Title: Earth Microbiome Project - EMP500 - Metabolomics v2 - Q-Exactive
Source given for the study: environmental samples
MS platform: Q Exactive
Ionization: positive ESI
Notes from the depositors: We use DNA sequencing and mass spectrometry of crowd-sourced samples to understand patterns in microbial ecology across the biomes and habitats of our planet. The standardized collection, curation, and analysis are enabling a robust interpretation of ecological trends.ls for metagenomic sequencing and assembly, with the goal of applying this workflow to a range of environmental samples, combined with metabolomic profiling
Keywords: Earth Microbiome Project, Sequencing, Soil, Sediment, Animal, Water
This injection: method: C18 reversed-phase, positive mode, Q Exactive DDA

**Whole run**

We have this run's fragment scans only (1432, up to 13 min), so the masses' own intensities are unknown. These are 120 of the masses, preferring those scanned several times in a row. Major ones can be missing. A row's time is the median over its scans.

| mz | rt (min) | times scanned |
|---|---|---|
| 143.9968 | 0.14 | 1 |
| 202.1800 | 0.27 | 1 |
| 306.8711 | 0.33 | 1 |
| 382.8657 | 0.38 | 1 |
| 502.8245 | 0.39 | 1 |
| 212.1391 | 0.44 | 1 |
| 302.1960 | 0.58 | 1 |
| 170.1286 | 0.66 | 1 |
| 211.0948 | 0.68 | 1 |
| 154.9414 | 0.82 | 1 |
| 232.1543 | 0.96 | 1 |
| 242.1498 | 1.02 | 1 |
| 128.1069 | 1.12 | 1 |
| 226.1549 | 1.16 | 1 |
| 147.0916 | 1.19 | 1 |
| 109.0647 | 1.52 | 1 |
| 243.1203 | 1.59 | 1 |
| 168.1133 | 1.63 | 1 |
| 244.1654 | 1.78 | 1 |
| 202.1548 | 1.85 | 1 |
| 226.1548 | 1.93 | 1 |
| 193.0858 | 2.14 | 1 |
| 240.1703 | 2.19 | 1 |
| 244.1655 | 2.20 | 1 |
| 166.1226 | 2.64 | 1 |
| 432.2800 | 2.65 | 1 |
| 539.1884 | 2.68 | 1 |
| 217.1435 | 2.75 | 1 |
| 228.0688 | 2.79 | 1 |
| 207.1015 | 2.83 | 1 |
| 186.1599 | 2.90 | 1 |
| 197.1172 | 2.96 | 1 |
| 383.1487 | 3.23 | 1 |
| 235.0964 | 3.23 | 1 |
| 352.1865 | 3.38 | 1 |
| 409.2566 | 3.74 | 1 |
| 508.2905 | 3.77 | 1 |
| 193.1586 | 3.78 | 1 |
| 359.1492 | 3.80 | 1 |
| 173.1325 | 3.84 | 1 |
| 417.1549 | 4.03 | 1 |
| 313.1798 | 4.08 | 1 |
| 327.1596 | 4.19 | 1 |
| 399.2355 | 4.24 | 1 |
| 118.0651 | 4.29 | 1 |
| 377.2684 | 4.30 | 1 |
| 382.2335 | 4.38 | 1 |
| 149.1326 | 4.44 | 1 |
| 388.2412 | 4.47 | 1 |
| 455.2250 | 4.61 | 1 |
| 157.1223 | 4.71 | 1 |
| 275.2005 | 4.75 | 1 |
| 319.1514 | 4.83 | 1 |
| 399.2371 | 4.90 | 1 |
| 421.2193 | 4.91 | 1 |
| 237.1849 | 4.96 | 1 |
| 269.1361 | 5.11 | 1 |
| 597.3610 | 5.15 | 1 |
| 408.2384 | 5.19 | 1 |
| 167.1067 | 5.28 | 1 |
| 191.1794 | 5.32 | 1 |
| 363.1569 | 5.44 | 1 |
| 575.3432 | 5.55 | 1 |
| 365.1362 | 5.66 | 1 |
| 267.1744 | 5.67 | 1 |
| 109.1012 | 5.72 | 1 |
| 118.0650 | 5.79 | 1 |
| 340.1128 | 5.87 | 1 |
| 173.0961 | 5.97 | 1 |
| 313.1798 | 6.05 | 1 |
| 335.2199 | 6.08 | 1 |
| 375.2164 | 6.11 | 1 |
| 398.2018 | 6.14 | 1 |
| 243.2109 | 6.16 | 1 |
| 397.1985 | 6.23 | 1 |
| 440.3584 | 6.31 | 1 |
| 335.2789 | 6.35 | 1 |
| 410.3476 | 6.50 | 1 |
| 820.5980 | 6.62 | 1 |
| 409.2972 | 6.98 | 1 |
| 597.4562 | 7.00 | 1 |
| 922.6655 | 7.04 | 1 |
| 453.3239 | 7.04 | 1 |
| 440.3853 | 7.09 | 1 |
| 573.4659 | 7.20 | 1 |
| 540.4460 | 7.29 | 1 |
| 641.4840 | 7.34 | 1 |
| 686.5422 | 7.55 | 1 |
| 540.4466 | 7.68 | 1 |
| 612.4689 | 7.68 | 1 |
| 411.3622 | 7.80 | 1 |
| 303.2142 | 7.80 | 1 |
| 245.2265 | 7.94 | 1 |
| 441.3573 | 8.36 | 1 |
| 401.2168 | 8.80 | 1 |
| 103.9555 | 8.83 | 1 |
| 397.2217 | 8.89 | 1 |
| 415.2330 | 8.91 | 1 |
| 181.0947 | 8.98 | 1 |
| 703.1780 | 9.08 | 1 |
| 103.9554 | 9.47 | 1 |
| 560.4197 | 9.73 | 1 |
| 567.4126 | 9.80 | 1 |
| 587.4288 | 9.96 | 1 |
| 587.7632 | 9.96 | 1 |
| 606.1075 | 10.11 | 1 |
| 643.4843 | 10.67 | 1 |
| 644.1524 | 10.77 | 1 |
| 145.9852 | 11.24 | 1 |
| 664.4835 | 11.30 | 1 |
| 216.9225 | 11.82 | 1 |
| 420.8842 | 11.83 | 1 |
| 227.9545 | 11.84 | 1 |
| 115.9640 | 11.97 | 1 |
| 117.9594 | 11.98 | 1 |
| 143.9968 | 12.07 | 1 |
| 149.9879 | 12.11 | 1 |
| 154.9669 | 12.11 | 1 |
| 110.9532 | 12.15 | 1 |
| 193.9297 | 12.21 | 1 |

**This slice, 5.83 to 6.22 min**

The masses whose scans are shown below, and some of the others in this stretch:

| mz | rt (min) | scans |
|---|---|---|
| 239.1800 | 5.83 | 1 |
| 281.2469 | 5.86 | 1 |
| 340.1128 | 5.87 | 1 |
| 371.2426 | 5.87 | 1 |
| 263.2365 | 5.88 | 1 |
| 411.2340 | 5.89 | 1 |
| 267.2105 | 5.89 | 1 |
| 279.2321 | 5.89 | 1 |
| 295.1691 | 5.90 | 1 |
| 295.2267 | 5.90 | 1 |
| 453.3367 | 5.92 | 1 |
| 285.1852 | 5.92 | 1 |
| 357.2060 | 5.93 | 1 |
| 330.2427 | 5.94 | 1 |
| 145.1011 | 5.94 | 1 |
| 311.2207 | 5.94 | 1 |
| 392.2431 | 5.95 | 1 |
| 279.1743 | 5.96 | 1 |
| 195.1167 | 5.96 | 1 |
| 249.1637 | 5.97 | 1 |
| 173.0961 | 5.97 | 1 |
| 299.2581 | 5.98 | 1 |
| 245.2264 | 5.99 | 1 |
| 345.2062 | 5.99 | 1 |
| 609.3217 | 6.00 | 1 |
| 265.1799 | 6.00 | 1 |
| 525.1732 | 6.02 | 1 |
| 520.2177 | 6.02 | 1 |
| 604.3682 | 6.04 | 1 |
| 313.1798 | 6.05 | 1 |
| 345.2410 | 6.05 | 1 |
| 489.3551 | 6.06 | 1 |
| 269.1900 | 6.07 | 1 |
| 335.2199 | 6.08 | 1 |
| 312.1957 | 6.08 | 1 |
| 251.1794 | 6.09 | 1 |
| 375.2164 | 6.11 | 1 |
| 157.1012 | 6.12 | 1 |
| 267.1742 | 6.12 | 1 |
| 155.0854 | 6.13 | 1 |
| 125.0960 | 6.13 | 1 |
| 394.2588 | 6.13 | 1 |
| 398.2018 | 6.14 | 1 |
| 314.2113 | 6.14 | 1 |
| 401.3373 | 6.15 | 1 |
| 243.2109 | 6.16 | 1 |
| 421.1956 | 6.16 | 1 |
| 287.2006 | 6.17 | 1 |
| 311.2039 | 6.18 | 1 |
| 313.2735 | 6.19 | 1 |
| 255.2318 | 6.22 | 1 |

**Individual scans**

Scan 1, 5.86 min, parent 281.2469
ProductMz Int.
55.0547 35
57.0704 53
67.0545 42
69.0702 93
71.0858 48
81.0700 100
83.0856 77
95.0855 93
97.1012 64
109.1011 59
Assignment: Ion formula C18H33O2+; adduct and structure open. Confidence 1.00. Likely class: Fatty Acyls.
Peak formulas, by exact mass: 55.0547 C4H7+ | 57.0704 C4H9+ | 67.0545 C5H7+ | 69.0702 C5H9+ | 71.0858 C5H11+ | 81.0700 C6H9+ | 83.0856 C6H11+ | 95.0855 C7H11+ | 97.1012 C7H13+ | 109.1011 C8H13+

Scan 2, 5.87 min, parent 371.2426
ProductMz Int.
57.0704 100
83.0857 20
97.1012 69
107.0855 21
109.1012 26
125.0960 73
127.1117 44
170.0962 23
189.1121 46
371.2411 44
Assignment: Ion formula probably C20H35O6+. Confidence 0.88.
Peak formulas, by exact mass: 57.0704 C4H9+ | 83.0857 C6H11+ | 97.1012 C7H13+ | 107.0855 C8H11+ | 109.1012 C8H13+ | 125.0960 C8H13O+ | 127.1117 C8H15O+ | 189.1121 C9H17O4+ | 371.2411 precursor

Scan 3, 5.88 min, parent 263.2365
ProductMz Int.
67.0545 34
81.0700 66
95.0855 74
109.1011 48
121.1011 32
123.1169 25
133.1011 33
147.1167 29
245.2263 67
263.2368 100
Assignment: Ion formula C18H31O+; adduct and structure open. Confidence 1.00. Likely class: Fatty Acyls.
Peak formulas, by exact mass: 67.0545 C5H7+ | 81.0700 C6H9+ | 95.0855 C7H11+ | 109.1011 C8H13+ | 121.1011 C9H13+ | 123.1169 C9H15+ | 133.1011 C10H13+ | 147.1167 C11H15+ | 245.2263 C18H29+ loss of H2O | 263.2368 precursor

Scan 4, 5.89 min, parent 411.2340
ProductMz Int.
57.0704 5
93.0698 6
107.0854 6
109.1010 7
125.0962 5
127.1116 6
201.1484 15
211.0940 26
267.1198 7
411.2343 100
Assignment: Ion formula probably C20H36NaO7+.
Peak formulas, by exact mass: 57.0704 C4H9+ | 93.0698 C7H9+ | 107.0854 C8H11+ | 109.1010 C8H13+ | 125.0962 C8H13O+ | 127.1116 C8H15O+ | 201.1484 C11H21O3+ | 211.0940 C9H16NaO4+ | 267.1198 C12H20NaO5+ | 411.2343 precursor

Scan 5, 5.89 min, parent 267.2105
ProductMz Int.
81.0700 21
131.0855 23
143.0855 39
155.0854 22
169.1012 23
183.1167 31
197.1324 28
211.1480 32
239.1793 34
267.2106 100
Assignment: Ion formula C20H27+; adduct and structure open. Confidence 1.00.
Peak formulas, by exact mass: 81.0700 C6H9+ | 131.0855 C10H11+ | 143.0855 C11H11+ | 155.0854 C12H11+ | 169.1012 C13H13+ loss of C7H14 | 183.1167 C14H15+ loss of C6H12 | 197.1324 C15H17+ loss of C5H10 | 211.1480 C16H19+ loss of C4H8 | 239.1793 C18H23+ loss of C2H4 | 267.2106 precursor

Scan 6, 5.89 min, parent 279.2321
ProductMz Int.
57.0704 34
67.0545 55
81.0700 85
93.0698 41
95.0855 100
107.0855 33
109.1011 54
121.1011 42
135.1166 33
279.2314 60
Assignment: Ion formula C18H31O2+; adduct and structure open. Confidence 1.00. Likely class: Fatty Acyls.
Peak formulas, by exact mass: 57.0704 C4H9+ | 67.0545 C5H7+ | 81.0700 C6H9+ | 93.0698 C7H9+ | 95.0855 C7H11+ | 107.0855 C8H11+ | 109.1011 C8H13+ | 121.1011 C9H13+ | 135.1166 C10H15+ | 279.2314 precursor

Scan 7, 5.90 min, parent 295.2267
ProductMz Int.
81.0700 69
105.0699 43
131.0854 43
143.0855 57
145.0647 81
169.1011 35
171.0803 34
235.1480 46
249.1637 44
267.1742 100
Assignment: Ion formula probably C18H31O3+. Confidence 0.63.
Peak formulas, by exact mass: 81.0700 C6H9+ | 105.0699 C8H9+ | 131.0854 C10H11+ | 143.0855 C11H11+ | 145.0647 C10H9O+

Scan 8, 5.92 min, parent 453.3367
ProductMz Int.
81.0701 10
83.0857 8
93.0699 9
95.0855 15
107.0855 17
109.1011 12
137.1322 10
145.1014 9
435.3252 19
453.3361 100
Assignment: Ion formula C30H45O3+; adduct and structure open. Confidence 1.00.
Peak formulas, by exact mass: 81.0701 C6H9+ | 83.0857 C6H11+ | 93.0699 C7H9+ | 95.0855 C7H11+ | 107.0855 C8H11+ | 109.1011 C8H13+ | 137.1322 C10H17+ | 145.1014 C11H13+ | 435.3252 C30H43O2+ loss of H2O | 453.3361 precursor

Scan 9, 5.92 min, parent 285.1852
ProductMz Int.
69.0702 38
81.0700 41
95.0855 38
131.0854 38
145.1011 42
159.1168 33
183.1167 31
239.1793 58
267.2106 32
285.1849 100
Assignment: Ion formula C19H25O2+; adduct and structure open. Confidence 1.00.
Peak formulas, by exact mass: 69.0702 C5H9+ | 81.0700 C6H9+ | 95.0855 C7H11+ | 131.0854 C10H11+ | 145.1011 C11H13+ | 159.1168 C12H15+ | 183.1167 C14H15+ | 239.1793 C18H23+ loss of CH2O2 | 285.1849 precursor

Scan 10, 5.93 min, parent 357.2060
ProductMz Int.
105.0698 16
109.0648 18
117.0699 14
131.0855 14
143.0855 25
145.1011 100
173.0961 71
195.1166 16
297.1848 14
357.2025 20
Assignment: Ion formula C22H29O4+; adduct and structure open. Confidence 1.00.
Peak formulas, by exact mass: 105.0698 C8H9+ | 109.0648 C7H9O+ | 117.0699 C9H9+ | 131.0855 C10H11+ | 143.0855 C11H11+ | 145.1011 C11H13+ | 173.0961 C12H13O+ | 195.1166 C15H15+ | 297.1848 C20H25O2+ loss of C2H4O2 | 357.2025 precursor

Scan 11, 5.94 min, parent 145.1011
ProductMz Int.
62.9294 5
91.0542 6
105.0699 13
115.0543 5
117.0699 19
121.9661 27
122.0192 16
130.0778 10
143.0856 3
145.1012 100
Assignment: Ion formula C11H13+; adduct and structure open. This scan alone may not settle the call.

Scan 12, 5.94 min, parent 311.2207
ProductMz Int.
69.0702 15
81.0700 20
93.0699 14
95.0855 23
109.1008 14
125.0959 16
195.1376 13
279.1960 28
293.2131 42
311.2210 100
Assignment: Ion formula C18H31O4+; adduct and structure open. Confidence 1.00.
Peak formulas, by exact mass: 69.0702 C5H9+ | 81.0700 C6H9+ | 93.0699 C7H9+ | 95.0855 C7H11+ | 109.1008 C8H13+ | 125.0959 C8H13O+ | 195.1376 C12H19O2+ | 279.1960 C17H27O3+ loss of CH4O | 311.2210 precursor

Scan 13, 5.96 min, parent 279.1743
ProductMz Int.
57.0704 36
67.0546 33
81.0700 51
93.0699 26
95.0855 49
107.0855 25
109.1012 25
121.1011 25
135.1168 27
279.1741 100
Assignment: Ion formula C20H23O+; adduct and structure open. Confidence 1.00.
Peak formulas, by exact mass: 57.0704 C4H9+ | 67.0546 C5H7+ | 81.0700 C6H9+ | 93.0699 C7H9+ | 95.0855 C7H11+ | 107.0855 C8H11+ | 109.1012 C8H13+ | 121.1011 C9H13+ | 135.1168 C10H15+ | 279.1741 precursor

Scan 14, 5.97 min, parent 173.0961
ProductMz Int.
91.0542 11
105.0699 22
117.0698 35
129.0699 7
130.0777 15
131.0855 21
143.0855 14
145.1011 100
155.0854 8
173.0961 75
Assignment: Ion formula C12H13O+; adduct and structure open. Confidence 1.00.
Peak formulas, by exact mass: 91.0542 C7H7+ loss of C5H6O | 105.0699 C8H9+ loss of C4H4O | 117.0698 C9H9+ loss of C3H4O | 129.0699 C10H9+ loss of C2H4O | 130.0777 C10H10+• | 131.0855 C10H11+ loss of C2H2O | 143.0855 C11H11+ loss of CH2O | 145.1011 C11H13+ loss of CO | 155.0854 C12H11+ loss of H2O | 173.0961 precursor

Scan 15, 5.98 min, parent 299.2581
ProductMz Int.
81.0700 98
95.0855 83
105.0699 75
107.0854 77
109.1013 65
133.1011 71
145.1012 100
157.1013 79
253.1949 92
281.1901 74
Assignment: Ion formula C18H35O3+; adduct and structure open. Confidence 1.00.
Peak formulas, by exact mass: 81.0700 C6H9+ | 95.0855 C7H11+ | 105.0699 C8H9+ | 107.0854 C8H11+ | 109.1013 C8H13+ | 133.1011 C10H13+ | 145.1012 C11H13+
Ranked candidates for C18H34O3 [M+H]+: FA 18:1+1O, CCCCCCCCC1OC1CCCCCCCC(=O)O 0.11 | none of these 0.89

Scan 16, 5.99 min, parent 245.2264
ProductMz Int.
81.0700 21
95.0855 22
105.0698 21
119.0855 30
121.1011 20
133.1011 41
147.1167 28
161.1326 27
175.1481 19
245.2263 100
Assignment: Ion formula C18H29+; adduct and structure open. Confidence 1.00.
Peak formulas, by exact mass: 81.0700 C6H9+ | 95.0855 C7H11+ | 105.0698 C8H9+ | 119.0855 C9H11+ | 121.1011 C9H13+ | 133.1011 C10H13+ | 147.1167 C11H15+ loss of C7H14 | 161.1326 C12H17+ loss of C6H12 | 175.1481 C13H19+ loss of C5H10 | 245.2263 precursor

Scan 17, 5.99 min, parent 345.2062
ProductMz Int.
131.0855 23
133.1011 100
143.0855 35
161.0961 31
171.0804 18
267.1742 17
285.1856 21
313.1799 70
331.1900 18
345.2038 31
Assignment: Ion formula C21H29O4+; adduct and structure open. Confidence 1.00.
Peak formulas, by exact mass: 131.0855 C10H11+ | 133.1011 C10H13+ | 143.0855 C11H11+ | 161.0961 C11H13O+ | 171.0804 C12H11O+ | 267.1742 C19H23O+ loss of C2H6O3 | 285.1856 C19H25O2+ loss of C2H4O2 | 313.1799 C20H25O3+ loss of CH4O | 331.1900 C20H27O4+ loss of CH2 | 345.2038 precursor

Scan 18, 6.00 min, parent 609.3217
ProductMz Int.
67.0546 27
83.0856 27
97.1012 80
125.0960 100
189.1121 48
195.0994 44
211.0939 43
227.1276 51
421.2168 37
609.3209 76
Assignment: Small ions: 125.0960 C8H13O+, 97.1012 C7H13+, 83.0856 C6H11+, 67.0546 C5H7+.

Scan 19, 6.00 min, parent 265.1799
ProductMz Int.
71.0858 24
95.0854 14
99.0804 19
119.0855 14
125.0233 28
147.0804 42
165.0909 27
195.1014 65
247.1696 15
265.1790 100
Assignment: Ion formula C16H25O3+; adduct and structure open. Confidence 1.00.
Peak formulas, by exact mass: 71.0858 C5H11+ | 95.0854 C7H11+ | 99.0804 C6H11O+ | 119.0855 C9H11+ | 125.0233 C6H5O3+ | 147.0804 C10H11O+ | 165.0909 C10H13O2+ | 195.1014 C11H15O3+ loss of C5H10 | 247.1696 C16H23O2+ loss of H2O | 265.1790 precursor

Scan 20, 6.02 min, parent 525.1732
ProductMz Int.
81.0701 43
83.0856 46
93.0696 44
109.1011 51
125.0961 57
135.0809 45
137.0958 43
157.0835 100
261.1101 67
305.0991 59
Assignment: Small ions: 137.0958 C9H13O+, 135.0809 C9H11O+, 125.0961 C8H13O+, 109.1011 C8H13+, 93.0696 C7H9+, 83.0856 C6H11+, 81.0701 C6H9+. Ranked ion formulas (unconfirmed): C26H30NaO10+ 0.34.

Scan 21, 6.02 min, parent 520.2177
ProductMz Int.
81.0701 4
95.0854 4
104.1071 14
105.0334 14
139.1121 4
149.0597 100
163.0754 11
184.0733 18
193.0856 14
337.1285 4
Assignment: Ion C26H34NO10+, likely [M+NH4]+ of C26H30O10; structure open. Confidence 0.93. Likely class: Benzene and substituted derivatives.
Peak formulas, by exact mass: 95.0854 C7H11+ | 105.0334 C7H5O+ | 139.1121 C9H15O+ | 149.0597 C9H9O2+ | 163.0754 C10H11O2+ | 193.0856 C11H13O3+ | 337.1285 C17H21O7+
Ranked candidates for C26H30O10 [M+NH4]+: O=C(CCC(=O)OCCOCCOC(=O)c1ccccc1)OCCOCCOC(=O)c1ccccc1 (in silico) 0.23 | none of these 0.77

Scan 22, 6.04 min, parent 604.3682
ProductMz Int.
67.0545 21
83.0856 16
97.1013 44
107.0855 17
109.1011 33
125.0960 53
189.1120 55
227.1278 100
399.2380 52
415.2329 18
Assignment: Ion formula probably C30H54NO11+.
Peak formulas, by exact mass: 67.0545 C5H7+ | 83.0856 C6H11+ | 97.1013 C7H13+ | 107.0855 C8H11+ | 109.1011 C8H13+ | 125.0960 C8H13O+ | 189.1120 C9H17O4+ | 227.1278 C12H19O4+ | 399.2380 C21H35O7+ | 415.2329 C21H35O8+

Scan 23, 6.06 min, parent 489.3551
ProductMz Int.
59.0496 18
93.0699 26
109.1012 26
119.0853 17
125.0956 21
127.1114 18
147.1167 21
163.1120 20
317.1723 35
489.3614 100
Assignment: Small ions: 163.1120 C11H15O+, 147.1167 C11H15+, 127.1114 C8H15O+, 125.0956 C8H13O+, 119.0853 C9H11+, 109.1012 C8H13+, 93.0699 C7H9+, 59.0496 C3H7O+. Ranked ion formulas (unconfirmed): C28H50NaO5+ 0.15.

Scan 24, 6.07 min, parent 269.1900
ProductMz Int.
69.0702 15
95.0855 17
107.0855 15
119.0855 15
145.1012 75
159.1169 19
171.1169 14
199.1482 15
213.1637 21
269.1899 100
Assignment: Ion formula C19H25O+; adduct and structure open. Confidence 1.00.
Peak formulas, by exact mass: 69.0702 C5H9+ | 95.0855 C7H11+ | 107.0855 C8H11+ | 119.0855 C9H11+ | 145.1012 C11H13+ | 159.1169 C12H15+ | 171.1169 C13H15+ loss of C6H10O | 199.1482 C15H19+ loss of C4H6O | 213.1637 C16H21+ loss of C3H4O | 269.1899 precursor

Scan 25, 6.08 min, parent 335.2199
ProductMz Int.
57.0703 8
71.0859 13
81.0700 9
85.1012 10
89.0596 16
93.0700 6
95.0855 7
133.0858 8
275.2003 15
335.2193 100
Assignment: Ion formula probably C18H32NaO4+. Confidence 0.59.
Peak formulas, by exact mass: 57.0703 C4H9+ | 71.0859 C5H11+ | 81.0700 C6H9+ | 85.1012 C6H13+ | 93.0700 C7H9+ | 95.0855 C7H11+ | 275.2003 C18H27O2+ | 335.2193 precursor

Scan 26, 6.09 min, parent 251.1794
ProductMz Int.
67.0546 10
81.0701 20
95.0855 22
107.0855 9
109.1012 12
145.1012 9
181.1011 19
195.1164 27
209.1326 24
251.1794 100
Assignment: Ion formula C19H23+; adduct and structure open. Confidence 0.94.
Peak formulas, by exact mass: 67.0546 C5H7+ | 81.0701 C6H9+ | 95.0855 C7H11+ | 107.0855 C8H11+ | 109.1012 C8H13+ | 145.1012 C11H13+ | 181.1011 C14H13+ loss of C5H10 | 195.1164 C15H15+ loss of C4H8 | 209.1326 C16H17+ loss of C3H6 | 251.1794 precursor

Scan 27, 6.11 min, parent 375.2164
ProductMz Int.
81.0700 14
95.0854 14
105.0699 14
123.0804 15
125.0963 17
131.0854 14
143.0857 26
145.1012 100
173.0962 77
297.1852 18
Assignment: Ion formula C22H31O5+; adduct and structure open. Confidence 1.00.
Peak formulas, by exact mass: 81.0700 C6H9+ | 95.0854 C7H11+ | 105.0699 C8H9+ | 123.0804 C8H11O+ | 125.0963 C8H13O+ | 131.0854 C10H11+ | 143.0857 C11H11+ | 145.1012 C11H13+ | 173.0962 C12H13O+ | 297.1852 C20H25O2+ loss of C2H6O3

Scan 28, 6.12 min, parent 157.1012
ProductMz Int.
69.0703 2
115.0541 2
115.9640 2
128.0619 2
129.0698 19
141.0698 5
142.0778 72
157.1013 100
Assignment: Ion formula C12H13+; adduct and structure open. Confidence 1.00.
Peak formulas, by exact mass: 129.0698 C10H9+ loss of C2H4 | 141.0698 C11H9+ loss of CH4 | 142.0778 C11H10+• | 157.1013 precursor

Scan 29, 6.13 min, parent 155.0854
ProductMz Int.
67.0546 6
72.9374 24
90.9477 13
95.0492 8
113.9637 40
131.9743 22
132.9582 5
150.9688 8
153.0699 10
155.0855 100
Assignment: Ion formula probably C12H11+. May be an in-source fragment.

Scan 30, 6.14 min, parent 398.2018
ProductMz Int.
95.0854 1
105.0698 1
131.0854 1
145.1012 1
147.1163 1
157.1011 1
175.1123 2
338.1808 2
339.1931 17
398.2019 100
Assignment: Losses from the precursor: C2H4O2 to 338.1808. Small ions: 157.1011 C12H13+, 147.1163 C11H15+, 145.1012 C11H13+, 131.0854 C10H11+, 105.0698 C8H9+, 95.0854 C7H11+.

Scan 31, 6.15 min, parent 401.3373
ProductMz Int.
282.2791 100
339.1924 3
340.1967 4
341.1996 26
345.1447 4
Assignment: [M+H]+ of C22H44N2O4; a weak lead is CCCCCCCCCCCCCCCC(=O)NCCN(CCO)CC(=O)O or something close to it. Confidence 0.50. Likely class: Carboxylic acids and derivatives.
Peak formulas, by exact mass: 282.2791 C18H36NO+

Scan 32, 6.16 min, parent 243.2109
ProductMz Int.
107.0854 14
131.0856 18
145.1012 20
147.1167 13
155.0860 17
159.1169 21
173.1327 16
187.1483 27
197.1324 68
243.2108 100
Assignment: Ion formula probably C18H27+. Confidence 0.78.
Peak formulas, by exact mass: 107.0854 C8H11+ | 131.0856 C10H11+ | 145.1012 C11H13+ loss of C7H14 | 147.1167 C11H15+ loss of C7H12 | 159.1169 C12H15+ loss of C6H12 | 173.1327 C13H17+ loss of C5H10 | 187.1483 C14H19+ loss of C4H8 | 243.2108 precursor

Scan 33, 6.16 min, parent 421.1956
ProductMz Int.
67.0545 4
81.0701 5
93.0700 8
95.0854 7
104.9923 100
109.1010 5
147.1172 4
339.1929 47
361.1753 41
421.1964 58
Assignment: Losses from the precursor: C2H4O2 to 361.1753. Small ions: 95.0854 C7H11+, 93.0700 C7H9+, 81.0701 C6H9+.

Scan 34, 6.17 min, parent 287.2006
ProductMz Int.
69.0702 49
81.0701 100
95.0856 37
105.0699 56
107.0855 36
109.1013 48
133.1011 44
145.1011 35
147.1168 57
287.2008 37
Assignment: Ion formula C19H27O2+; adduct and structure open. Confidence 0.99.
Peak formulas, by exact mass: 69.0702 C5H9+ | 81.0701 C6H9+ | 95.0856 C7H11+ | 105.0699 C8H9+ | 107.0855 C8H11+ | 109.1013 C8H13+ | 133.1011 C10H13+ | 145.1011 C11H13+ | 147.1168 C11H15+ | 287.2008 precursor

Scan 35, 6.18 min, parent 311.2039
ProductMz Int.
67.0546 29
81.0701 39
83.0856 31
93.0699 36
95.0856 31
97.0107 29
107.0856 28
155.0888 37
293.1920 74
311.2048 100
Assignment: Ion formula probably C18H31O2S+. Confidence 0.61.
Peak formulas, by exact mass: 67.0546 C5H7+ | 81.0701 C6H9+ | 83.0856 C6H11+ | 93.0699 C7H9+ | 95.0856 C7H11+ | 97.0107 C5H5S+ | 107.0856 C8H11+ | 155.0888 C9H15S+ | 311.2048 precursor

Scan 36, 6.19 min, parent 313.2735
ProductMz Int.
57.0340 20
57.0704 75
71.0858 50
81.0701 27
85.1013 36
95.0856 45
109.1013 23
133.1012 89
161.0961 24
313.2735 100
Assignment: Likely the lipid MG 16:0 (C19H38O4, [M+H-H2O]+). Confidence 0.79.
Peak formulas, by exact mass: 57.0340 C3H5O+ | 57.0704 C4H9+ | 71.0858 C5H11+ | 81.0701 C6H9+ | 85.1013 C6H13+ | 95.0856 C7H11+ | 109.1013 C8H13+ | 133.1012 C10H13+ | 313.2735 precursor

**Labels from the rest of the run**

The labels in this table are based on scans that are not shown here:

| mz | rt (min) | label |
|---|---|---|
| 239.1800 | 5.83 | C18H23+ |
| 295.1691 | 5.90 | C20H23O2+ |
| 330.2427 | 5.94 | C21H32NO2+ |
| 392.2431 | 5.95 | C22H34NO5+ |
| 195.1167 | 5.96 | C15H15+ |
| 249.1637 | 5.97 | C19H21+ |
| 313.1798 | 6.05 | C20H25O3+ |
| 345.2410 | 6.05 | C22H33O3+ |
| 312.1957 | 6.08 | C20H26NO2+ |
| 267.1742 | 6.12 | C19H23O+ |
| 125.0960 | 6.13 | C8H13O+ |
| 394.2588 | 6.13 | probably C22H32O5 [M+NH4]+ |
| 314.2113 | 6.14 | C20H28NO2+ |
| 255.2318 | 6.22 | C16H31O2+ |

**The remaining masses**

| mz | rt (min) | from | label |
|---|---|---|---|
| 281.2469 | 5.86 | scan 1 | C18H33O2+ |
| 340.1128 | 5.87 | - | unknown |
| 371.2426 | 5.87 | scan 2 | tentatively C20H35O6+ |
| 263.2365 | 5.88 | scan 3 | C18H31O+ |
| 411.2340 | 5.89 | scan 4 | tentatively C20H36NaO7+ |
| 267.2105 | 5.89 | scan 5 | C20H27+ |
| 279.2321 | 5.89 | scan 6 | C18H31O2+ |
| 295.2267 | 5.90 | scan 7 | tentatively C18H31O3+ |
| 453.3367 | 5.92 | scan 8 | C30H45O3+ |
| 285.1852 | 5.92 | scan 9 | C19H25O2+ |
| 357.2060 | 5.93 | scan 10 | C22H29O4+ |
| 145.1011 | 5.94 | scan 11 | probably C11H13+ |
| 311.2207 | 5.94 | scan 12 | C18H31O4+ |
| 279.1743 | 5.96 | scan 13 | C20H23O+ |
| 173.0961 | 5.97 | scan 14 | C12H13O+ |
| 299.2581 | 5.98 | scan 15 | C18H35O3+ |
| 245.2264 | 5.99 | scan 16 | C18H29+ |
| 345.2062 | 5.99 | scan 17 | C21H29O4+ |
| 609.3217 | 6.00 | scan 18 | unknown |
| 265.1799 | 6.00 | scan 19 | C16H25O3+ |
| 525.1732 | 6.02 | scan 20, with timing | probably [M+Na]+ of the molecule that gives 520.2177 (C26H30O10) |
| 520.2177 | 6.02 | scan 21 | probably C26H30O10 [M+NH4]+ |
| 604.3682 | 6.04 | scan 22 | tentatively C30H54NO11+ |
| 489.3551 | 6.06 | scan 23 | unknown |
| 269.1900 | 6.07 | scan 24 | C19H25O+ |
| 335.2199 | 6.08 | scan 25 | tentatively C18H32NaO4+ |
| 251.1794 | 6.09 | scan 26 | C19H23+ |
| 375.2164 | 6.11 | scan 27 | C22H31O5+ |
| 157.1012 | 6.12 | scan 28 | C12H13+ |
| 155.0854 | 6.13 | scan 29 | tentatively C12H11+ |
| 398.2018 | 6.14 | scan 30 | unknown |
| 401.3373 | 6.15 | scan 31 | tentatively CCCCCCCCCCCCCCCC(=O)NCCN(CCO)CC(=O)O or an isomer, C22H44N2O4 [M+H]+, usually a lab contaminant |
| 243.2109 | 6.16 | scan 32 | tentatively C18H27+ |
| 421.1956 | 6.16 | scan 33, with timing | probably [M+2Na-H]+ of the molecule that gives 394.2588 (C22H32O5) |
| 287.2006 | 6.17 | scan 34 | C19H27O2+ |
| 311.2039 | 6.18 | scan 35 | tentatively C18H31O2S+ |
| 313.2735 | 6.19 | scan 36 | likely MG 16:0, C19H38O4 [M+H-H2O]+ |

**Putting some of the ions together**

- At 6.02 min, 2 masses probably come from one molecule, C26H30O10: 520.2177 [M+NH4]+ and 525.1732 [M+Na]+.
- At 6.13 min, 2 masses probably come from one molecule, C22H32O5: 394.2588 [M+NH4]+ and 421.1956 [M+2Na-H]+.